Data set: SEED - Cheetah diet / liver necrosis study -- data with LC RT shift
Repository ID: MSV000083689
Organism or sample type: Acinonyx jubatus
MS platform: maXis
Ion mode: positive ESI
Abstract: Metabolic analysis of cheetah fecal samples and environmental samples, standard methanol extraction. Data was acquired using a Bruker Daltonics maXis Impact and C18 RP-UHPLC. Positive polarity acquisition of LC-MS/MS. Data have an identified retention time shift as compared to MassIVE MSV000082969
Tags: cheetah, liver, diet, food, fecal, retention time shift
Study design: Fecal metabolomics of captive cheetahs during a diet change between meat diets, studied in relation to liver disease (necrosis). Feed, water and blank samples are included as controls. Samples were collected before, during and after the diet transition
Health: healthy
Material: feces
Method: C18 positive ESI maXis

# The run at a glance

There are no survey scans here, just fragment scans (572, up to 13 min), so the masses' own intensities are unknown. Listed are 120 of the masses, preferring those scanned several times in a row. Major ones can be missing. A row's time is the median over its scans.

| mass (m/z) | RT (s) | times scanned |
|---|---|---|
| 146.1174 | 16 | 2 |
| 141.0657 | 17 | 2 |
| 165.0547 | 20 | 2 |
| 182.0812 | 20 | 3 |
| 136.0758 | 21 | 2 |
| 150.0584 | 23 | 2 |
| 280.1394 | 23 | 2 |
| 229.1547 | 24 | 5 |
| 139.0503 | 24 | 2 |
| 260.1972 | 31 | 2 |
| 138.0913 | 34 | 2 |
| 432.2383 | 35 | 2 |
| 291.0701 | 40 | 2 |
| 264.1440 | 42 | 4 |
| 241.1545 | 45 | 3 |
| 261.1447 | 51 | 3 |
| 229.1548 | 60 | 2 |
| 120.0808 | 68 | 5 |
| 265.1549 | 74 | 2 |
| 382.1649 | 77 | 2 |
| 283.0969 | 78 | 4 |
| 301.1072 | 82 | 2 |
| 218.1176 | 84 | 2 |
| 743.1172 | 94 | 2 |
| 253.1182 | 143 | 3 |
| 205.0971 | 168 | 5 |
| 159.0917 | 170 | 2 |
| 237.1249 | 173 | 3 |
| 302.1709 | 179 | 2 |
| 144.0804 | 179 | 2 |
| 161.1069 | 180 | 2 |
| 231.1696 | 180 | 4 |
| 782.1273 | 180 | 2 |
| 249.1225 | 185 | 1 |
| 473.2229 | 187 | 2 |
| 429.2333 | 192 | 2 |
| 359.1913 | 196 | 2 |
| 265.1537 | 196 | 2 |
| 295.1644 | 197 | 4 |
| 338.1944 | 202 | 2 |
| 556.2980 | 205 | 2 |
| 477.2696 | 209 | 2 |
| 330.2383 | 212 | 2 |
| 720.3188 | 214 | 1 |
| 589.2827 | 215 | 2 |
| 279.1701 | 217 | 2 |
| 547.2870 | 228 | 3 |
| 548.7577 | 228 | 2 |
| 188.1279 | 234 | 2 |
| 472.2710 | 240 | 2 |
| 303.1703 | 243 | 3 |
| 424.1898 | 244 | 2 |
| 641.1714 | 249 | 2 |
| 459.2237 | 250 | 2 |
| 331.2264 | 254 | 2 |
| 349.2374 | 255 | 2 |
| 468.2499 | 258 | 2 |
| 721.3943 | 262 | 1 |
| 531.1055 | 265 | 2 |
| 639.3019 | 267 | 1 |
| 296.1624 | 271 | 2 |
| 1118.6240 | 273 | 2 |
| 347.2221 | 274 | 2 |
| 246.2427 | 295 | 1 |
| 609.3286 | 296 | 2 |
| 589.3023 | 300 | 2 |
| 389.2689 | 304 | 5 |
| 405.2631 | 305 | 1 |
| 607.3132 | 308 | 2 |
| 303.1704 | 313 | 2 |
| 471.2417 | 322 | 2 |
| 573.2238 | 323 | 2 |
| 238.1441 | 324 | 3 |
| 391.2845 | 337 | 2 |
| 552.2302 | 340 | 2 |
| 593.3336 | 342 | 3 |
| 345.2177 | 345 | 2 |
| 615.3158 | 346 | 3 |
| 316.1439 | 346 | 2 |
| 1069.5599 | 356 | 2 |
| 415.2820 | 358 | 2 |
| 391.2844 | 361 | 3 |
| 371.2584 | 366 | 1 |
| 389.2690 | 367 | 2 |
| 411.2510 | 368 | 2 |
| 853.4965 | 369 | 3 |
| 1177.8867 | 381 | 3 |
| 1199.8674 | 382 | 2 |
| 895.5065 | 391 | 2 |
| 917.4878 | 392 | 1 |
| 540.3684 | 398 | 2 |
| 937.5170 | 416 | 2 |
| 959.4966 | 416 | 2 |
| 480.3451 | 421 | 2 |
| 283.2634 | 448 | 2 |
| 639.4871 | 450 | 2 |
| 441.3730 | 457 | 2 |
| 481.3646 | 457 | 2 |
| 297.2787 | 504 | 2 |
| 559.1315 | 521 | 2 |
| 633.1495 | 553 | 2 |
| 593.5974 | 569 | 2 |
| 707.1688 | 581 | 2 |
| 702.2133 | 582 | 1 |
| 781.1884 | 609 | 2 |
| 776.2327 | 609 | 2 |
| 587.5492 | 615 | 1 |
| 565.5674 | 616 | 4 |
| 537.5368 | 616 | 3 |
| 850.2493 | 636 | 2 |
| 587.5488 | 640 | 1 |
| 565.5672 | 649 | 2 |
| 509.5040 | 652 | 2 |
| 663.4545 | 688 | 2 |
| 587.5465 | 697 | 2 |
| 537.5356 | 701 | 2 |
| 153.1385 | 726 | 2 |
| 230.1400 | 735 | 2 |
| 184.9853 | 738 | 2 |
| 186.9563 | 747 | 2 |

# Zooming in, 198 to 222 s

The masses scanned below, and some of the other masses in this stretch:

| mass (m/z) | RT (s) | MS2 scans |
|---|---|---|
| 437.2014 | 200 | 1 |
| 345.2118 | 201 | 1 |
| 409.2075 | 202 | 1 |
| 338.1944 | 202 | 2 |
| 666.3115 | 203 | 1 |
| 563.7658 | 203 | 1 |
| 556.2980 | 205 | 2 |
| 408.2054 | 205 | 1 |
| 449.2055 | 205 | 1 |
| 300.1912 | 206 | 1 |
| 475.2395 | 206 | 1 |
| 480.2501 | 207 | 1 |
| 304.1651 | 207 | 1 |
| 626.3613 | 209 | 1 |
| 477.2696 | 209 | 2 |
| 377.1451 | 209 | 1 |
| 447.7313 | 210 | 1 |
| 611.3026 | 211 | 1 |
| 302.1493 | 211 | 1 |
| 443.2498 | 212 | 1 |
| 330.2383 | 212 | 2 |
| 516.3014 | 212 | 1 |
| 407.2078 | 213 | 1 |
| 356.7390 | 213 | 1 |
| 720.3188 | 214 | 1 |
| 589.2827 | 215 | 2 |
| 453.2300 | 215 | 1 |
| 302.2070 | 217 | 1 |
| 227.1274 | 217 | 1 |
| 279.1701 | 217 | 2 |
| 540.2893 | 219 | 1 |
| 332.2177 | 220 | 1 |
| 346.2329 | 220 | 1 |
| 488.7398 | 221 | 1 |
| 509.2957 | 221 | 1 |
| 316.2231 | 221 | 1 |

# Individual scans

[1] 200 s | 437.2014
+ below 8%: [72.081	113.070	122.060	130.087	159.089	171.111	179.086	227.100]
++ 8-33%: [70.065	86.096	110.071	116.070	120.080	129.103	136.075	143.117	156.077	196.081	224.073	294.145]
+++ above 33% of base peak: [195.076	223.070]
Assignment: Best ion formula, uncertain: C20H29N4O7+.

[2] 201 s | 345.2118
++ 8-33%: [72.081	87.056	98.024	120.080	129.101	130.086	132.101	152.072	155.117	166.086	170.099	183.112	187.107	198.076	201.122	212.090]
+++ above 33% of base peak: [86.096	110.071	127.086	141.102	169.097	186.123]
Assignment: Likely formula C15H28N4O5 ([M+H]+, ion C15H29N4O5+).
Ranked candidates for C15H28N4O5 [M+H]+: Asn-Val-Leu, CC(C)CC(NC(=O)C(NC(=O)C(N)CC(N)=O)C(C)C)C(=O)O (19%); Asn-Val-Ile, CCC(C)C(NC(=O)C(NC(=O)C(N)CC(N)=O)C(C)C)C(=O)O (5%); other (76%)

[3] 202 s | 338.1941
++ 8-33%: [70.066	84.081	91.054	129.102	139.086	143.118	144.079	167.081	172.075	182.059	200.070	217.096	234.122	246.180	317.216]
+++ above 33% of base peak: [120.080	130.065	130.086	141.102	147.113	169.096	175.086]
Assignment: Small ions: 147.113 C6H15N2O2+, 143.118 C7H15N2O+, 130.065 C9H8N+, 120.080 C8H10N+, 84.081 C5H10N+. Often a marker: 130.065 (indole methylene), 120.080 (phenylalanine immonium), 84.081 (lysine or pipecolate immonium); isomers are possible. No formula scored well. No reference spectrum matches.

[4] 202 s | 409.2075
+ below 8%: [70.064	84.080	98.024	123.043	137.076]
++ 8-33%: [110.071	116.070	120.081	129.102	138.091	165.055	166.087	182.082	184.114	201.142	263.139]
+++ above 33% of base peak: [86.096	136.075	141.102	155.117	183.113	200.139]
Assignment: Fragment formulas: 200.139 C9H18N3O2+, 155.117 C8H15N2O+. Tentatively Asn-Leu-Tyr, CC(C)CC(NC(=O)C(N)CC(N)=O)C(=O)NC(Cc1ccc(O)cc1)C(=O)O or a related isomer (C19H28N4O6, [M+H]+). Class: Polypeptides.
Ranked candidates for C19H28N4O6 [M+H]+: Asn-Leu-Tyr, CC(C)CC(NC(=O)C(N)CC(N)=O)C(=O)NC(Cc1ccc(O)cc1)C(=O)O (42%); Asn-Ile-Tyr, CCC(C)C(NC(=O)C(N)CC(N)=O)C(=O)NC(Cc1ccc(O)cc1)C(=O)O (10%); other (48%)

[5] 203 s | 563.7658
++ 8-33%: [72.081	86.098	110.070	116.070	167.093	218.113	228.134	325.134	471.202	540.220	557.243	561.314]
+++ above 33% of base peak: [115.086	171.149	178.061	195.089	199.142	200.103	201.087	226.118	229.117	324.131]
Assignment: Small ions: 171.149 C9H19N2O+, 116.070 C5H10NO2+, 115.086 C5H11N2O+, 72.081 C4H10N+. No formula scored well. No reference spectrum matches.

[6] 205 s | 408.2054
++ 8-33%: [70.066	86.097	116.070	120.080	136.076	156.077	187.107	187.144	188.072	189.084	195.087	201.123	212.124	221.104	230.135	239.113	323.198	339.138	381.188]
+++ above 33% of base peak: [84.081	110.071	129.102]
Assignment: Small ions: 136.076 C8H10NO+, 116.070 C5H10NO2+, 110.071 C5H8N3+, 86.097 C5H12N+, 84.081 C5H10N+. Often a marker: 136.076 (tyrosine immonium), 110.071 (histidine immonium), 86.097 (leucine or isoleucine immonium); isomers are possible. No formula scored well. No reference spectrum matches.

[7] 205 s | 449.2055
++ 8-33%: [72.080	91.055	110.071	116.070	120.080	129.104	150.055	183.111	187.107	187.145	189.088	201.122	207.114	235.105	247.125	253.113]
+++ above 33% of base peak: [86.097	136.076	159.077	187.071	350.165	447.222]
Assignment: Likely formula C18H32N4O7S ([M+H]+, ion C18H33N4O7S+). Class: Polypeptides. This scan alone may not settle the call.

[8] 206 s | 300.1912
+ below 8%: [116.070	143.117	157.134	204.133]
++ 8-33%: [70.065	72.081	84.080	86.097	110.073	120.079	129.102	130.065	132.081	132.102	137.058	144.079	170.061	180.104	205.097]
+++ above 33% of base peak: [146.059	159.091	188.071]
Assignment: Best ion formula, uncertain: C14H26N3O4+. This spectrum alone may not be enough to confirm it.

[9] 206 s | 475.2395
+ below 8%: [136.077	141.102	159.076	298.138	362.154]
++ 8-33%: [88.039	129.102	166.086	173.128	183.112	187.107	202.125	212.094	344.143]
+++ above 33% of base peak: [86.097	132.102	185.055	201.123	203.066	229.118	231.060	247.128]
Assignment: Likely formula C20H34N4O9 ([M+H]+, ion C20H35N4O9+). Class: Polypeptides.

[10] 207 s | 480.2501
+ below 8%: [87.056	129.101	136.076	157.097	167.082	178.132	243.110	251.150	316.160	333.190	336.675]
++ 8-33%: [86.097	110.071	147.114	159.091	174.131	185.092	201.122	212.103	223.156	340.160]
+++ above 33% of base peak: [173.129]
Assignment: Small ions: 173.129 C8H17N2O2+, 159.091 C10H11N2+, 110.071 C5H8N3+, 87.056 C3H7N2O+, 86.097 C5H12N+. Often a marker: 86.097 (leucine or isoleucine immonium); isomers are possible. No formula scored well. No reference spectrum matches.

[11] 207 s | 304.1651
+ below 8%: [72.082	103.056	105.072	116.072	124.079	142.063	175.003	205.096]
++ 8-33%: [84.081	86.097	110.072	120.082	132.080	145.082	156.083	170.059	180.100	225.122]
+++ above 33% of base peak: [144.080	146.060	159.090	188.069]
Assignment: Ion formula C16H22N3O3+; adduct and structure open. This scan alone may not settle the call.

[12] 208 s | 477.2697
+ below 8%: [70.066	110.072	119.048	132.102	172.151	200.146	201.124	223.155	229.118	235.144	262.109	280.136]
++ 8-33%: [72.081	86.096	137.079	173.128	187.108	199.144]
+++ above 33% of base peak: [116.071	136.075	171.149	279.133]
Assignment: Assigned product ions: 171.149 C9H19N2O+, 136.075 C8H10NO+, 116.071 C5H10NO2+. Likely formula C24H36N4O6 ([M+H]+, ion C24H37N4O6+).
Ranked candidates for C24H36N4O6 [M+H]+: CC(C)C(N)C(=O)NC(C(=O)NC(Cc1ccc(O)cc1)C(=O)N1CCCC1C(=O)O)C(C)C (in silico) (22%); other (78%)

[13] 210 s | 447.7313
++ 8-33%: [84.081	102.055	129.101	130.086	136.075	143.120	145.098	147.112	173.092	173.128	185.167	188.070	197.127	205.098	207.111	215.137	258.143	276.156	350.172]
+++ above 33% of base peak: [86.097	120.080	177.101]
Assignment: Small ions: 173.092 C7H13N2O3+, 147.112 C6H15N2O2+, 120.080 C8H10N+, 102.055 C4H8NO2+, 86.097 C5H12N+. Often a marker: 120.080 (phenylalanine immonium), 86.097 (leucine or isoleucine immonium); isomers are possible. No formula scored well. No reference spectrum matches.

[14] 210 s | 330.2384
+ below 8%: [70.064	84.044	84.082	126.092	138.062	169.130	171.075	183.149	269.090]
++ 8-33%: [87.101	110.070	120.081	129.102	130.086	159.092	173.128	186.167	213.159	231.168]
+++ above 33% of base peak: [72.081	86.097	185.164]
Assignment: Fragment formulas: 185.164 C10H21N2O+, 86.097 C5H12N+, 72.081 C4H10N+. Likely formula C16H31N3O4 ([M+H]+, ion C16H32N3O4+).
Ranked candidates for C16H31N3O4 [M+H]+: Leu-Val-Val, CC(C)CC(N)C(=O)NC(C(=O)NC(C(=O)O)C(C)C)C(C)C (11%); Ile-Val-Val, CCC(C)C(N)C(=O)NC(C(=O)NC(C(=O)O)C(C)C)C(C)C (5%); Val-Ile-Val, CCC(C)C(NC(=O)C(N)C(C)C)C(=O)NC(C(=O)O)C(C)C (5%); Val-Leu-Val, CC(C)CC(NC(=O)C(N)C(C)C)C(=O)NC(C(=O)O)C(C)C (3%); other (76%)

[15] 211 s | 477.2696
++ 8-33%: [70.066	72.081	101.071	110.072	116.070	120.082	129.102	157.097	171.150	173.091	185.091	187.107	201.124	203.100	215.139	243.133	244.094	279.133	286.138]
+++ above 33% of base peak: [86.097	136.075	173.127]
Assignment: Likely formula C24H36N4O6 ([M+H]+, ion C24H37N4O6+). This scan alone may not settle the call.
Ranked candidates for C24H36N4O6 [M+H]+: CC(C)C(N)C(=O)NC(C(=O)NC(Cc1ccc(O)cc1)C(=O)N1CCCC1C(=O)O)C(C)C (in silico) (17%); other (83%)

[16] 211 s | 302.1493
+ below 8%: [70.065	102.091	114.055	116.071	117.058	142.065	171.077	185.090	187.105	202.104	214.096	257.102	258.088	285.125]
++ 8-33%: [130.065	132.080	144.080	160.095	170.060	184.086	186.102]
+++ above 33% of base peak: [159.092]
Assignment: Likely trp-pro, NC(Cc1c[nH]c2ccccc12)C(=O)N1CCCC1C(=O)O or a close isomer (C16H19N3O3, [M+H]+). Class: Carboxylic acids and derivatives.

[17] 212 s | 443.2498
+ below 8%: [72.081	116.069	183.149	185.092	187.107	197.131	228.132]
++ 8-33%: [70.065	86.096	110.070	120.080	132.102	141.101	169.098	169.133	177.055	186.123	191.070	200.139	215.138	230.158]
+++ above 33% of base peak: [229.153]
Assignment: Small ions: 132.102 C6H14NO2+, 120.080 C8H10N+, 86.096 C5H12N+, 72.081 C4H10N+, 70.065 C4H8N+. Often a marker: 86.096 (leucine or isoleucine immonium); isomers are possible. No formula scored well. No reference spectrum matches.

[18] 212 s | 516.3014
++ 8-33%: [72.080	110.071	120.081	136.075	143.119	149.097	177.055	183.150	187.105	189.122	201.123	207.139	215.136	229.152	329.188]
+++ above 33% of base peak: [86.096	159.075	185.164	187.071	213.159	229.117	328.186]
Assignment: Best ion formula, uncertain: C23H42N5O8+. This scan alone may not settle the call.

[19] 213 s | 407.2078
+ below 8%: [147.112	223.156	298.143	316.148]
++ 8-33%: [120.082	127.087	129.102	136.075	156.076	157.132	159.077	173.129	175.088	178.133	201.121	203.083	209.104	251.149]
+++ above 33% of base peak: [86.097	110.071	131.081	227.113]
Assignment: Small ions: 173.129 C8H17N2O2+, 131.081 C5H11N2O2+, 127.087 C6H11N2O+, 110.071 C5H8N3+, 86.097 C5H12N+. Often a marker: 110.071 (histidine immonium), 86.097 (leucine or isoleucine immonium); isomers are possible. No formula scored well. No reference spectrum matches.

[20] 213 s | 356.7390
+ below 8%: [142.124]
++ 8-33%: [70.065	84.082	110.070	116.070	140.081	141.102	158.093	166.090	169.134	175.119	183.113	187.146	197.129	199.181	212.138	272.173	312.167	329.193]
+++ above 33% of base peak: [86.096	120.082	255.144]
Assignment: Small ions: 140.081 C6H10N3O+, 120.082 C8H10N+, 116.070 C5H10NO2+, 86.096 C5H12N+, 70.065 C4H8N+. Often a marker: 120.082 (phenylalanine immonium), 86.096 (leucine or isoleucine immonium), 70.065 (proline immonium); isomers are possible. No formula scored well. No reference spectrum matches.

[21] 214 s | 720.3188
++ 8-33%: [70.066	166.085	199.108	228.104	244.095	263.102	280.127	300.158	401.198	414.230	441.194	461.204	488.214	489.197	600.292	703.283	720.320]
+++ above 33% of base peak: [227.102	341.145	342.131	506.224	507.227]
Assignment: No formula scored well. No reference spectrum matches.

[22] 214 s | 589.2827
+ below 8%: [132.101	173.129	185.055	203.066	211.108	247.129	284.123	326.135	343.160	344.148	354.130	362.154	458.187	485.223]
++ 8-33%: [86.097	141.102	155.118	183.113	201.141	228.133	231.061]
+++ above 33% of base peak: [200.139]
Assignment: Fragments: 228.133 C10H18N3O3+, 200.139 C9H18N3O2+. Likely formula C24H40N6O11 ([M+H]+, ion C24H41N6O11+). Class: Carboxylic acids and derivatives.
Ranked candidates for C24H40N6O11 [M+H]+: CCC(C)C(NC(=O)C(N)CC(N)=O)C(=O)NC(CC(=O)O)C(=O)NC(CC(=O)O)C(=O)NC(CC(C)C)C(=O)O (in silico) (6%); CC(C)CC(NC(=O)C(CC(=O)O)NC(=O)C(CC(=O)O)NC(=O)C(CC(C)C)NC(=O)C(N)CC(N)=O)C(=O)O (in silico) (4%); other (90%)

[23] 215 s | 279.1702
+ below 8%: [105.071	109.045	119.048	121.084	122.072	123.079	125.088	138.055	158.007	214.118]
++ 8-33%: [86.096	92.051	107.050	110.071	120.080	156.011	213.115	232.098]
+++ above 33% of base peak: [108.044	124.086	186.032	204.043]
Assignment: Peaks explained: 120.080 C8H10N+, 108.044 C6H6NO+, 105.071 C8H9+, 86.096 C5H12N+. Best ion formula, uncertain: C15H23N2O3+. Some main peaks are unassigned, so the spectrum may be mixed.

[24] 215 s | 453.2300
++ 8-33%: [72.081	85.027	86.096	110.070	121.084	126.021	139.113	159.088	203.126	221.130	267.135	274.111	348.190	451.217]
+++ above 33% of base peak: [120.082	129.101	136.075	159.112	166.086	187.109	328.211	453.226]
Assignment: Small ions: 120.082 C8H10N+, 86.096 C5H12N+, 72.081 C4H10N+. Often a marker: 120.082 (phenylalanine immonium), 86.096 (leucine or isoleucine immonium); isomers are possible. No formula scored well. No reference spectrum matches.

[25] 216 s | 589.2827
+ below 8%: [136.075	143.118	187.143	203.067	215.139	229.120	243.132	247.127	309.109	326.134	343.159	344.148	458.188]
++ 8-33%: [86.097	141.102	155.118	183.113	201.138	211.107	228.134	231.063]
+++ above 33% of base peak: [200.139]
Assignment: Fragment formulas: 200.139 C9H18N3O2+, 86.097 C5H12N+. Likely formula C24H40N6O11 ([M+H]+, ion C24H41N6O11+). Class: Carboxylic acids and derivatives.
Ranked candidates for C24H40N6O11 [M+H]+: CCC(C)C(NC(=O)C(N)CC(N)=O)C(=O)NC(CC(=O)O)C(=O)NC(CC(=O)O)C(=O)NC(CC(C)C)C(=O)O (in silico) (6%); CC(C)CC(NC(=O)C(CC(=O)O)NC(=O)C(CC(=O)O)NC(=O)C(CC(C)C)NC(=O)C(N)CC(N)=O)C(=O)O (in silico) (4%); other (90%)

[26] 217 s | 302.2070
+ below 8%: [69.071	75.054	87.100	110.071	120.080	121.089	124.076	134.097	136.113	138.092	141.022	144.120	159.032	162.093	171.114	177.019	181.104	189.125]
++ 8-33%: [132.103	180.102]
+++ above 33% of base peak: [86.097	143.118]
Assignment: Fragment formulas: 171.114 C8H15N2O2+, 143.118 C7H15N2O+, 138.092 C8H12NO+, 132.103 C6H14NO2+, 124.076 C7H10NO+, 86.097 C5H12N+. Likely formula C14H27N3O4 ([M+H]+, ion C14H28N3O4+).
Ranked candidates for C14H27N3O4 [M+H]+: Gly-Ile-Ile, CCC(C)C(NC(=O)C(NC(=O)CN)C(C)CC)C(=O)O (17%); Gly-Leu-Ile, CCC(C)C(NC(=O)C(CC(C)C)NC(=O)CN)C(=O)O (5%); Gly-Ile-Leu, CCC(C)C(NC(=O)CN)C(=O)NC(CC(C)C)C(=O)O (4%); other (74%)

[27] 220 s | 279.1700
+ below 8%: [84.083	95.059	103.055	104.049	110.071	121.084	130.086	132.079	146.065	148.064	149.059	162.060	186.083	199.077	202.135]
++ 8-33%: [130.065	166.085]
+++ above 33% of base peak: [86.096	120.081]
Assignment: Fragments: 120.081 C8H10N+, 86.096 C5H12N+. Level 3: C15H22N2O3 | [M+H]+ | H-Leu-Phe-OH or isomer | CC(C)CC(N)C(=O)NC(Cc1ccccc1)C(=O)O

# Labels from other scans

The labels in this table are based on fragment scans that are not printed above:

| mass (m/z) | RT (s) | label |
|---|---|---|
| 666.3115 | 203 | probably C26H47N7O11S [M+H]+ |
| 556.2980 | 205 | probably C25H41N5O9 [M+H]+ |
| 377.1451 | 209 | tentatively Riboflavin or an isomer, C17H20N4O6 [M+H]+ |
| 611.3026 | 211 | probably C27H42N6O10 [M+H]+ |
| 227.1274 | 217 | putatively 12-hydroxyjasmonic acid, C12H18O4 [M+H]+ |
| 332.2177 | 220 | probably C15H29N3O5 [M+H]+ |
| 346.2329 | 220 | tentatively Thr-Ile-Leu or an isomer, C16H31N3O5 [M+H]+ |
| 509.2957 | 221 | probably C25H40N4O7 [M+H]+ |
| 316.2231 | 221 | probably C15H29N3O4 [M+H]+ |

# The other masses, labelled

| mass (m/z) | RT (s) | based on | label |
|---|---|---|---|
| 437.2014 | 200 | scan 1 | tentatively C20H29N4O7+ |
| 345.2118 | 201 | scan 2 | probably C15H28N4O5 [M+H]+ |
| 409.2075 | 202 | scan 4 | tentatively Asn-Leu-Tyr or an isomer, C19H28N4O6 [M+H]+ |
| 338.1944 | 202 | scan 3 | not assigned |
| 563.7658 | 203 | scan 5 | not assigned |
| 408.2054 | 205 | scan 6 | not assigned |
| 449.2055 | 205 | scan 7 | probably C18H32N4O7S [M+H]+ |
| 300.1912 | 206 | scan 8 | tentatively C14H26N3O4+ |
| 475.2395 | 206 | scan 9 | probably C20H34N4O9 [M+H]+ |
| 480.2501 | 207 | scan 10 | not assigned |
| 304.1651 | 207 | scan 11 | probably C16H22N3O3+ |
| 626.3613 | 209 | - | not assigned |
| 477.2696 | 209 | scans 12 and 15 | probably C24H36N4O6 [M+H]+ |
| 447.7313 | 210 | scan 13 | not assigned |
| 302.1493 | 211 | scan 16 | likely trp-pro or an isomer, C16H19N3O3 [M+H]+ |
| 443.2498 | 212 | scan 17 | not assigned |
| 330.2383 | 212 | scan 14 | probably C16H31N3O4 [M+H]+ |
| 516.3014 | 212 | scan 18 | tentatively C23H42N5O8+ |
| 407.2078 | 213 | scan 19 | not assigned |
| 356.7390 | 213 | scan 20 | not assigned |
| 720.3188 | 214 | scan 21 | not assigned |
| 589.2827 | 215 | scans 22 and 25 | probably C24H40N6O11 [M+H]+ |
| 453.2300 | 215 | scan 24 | not assigned |
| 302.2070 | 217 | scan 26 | probably C14H27N3O4 [M+H]+ |
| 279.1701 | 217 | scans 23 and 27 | tentatively H-Leu-Phe-OH or an isomer, C15H22N2O3 [M+H]+ |
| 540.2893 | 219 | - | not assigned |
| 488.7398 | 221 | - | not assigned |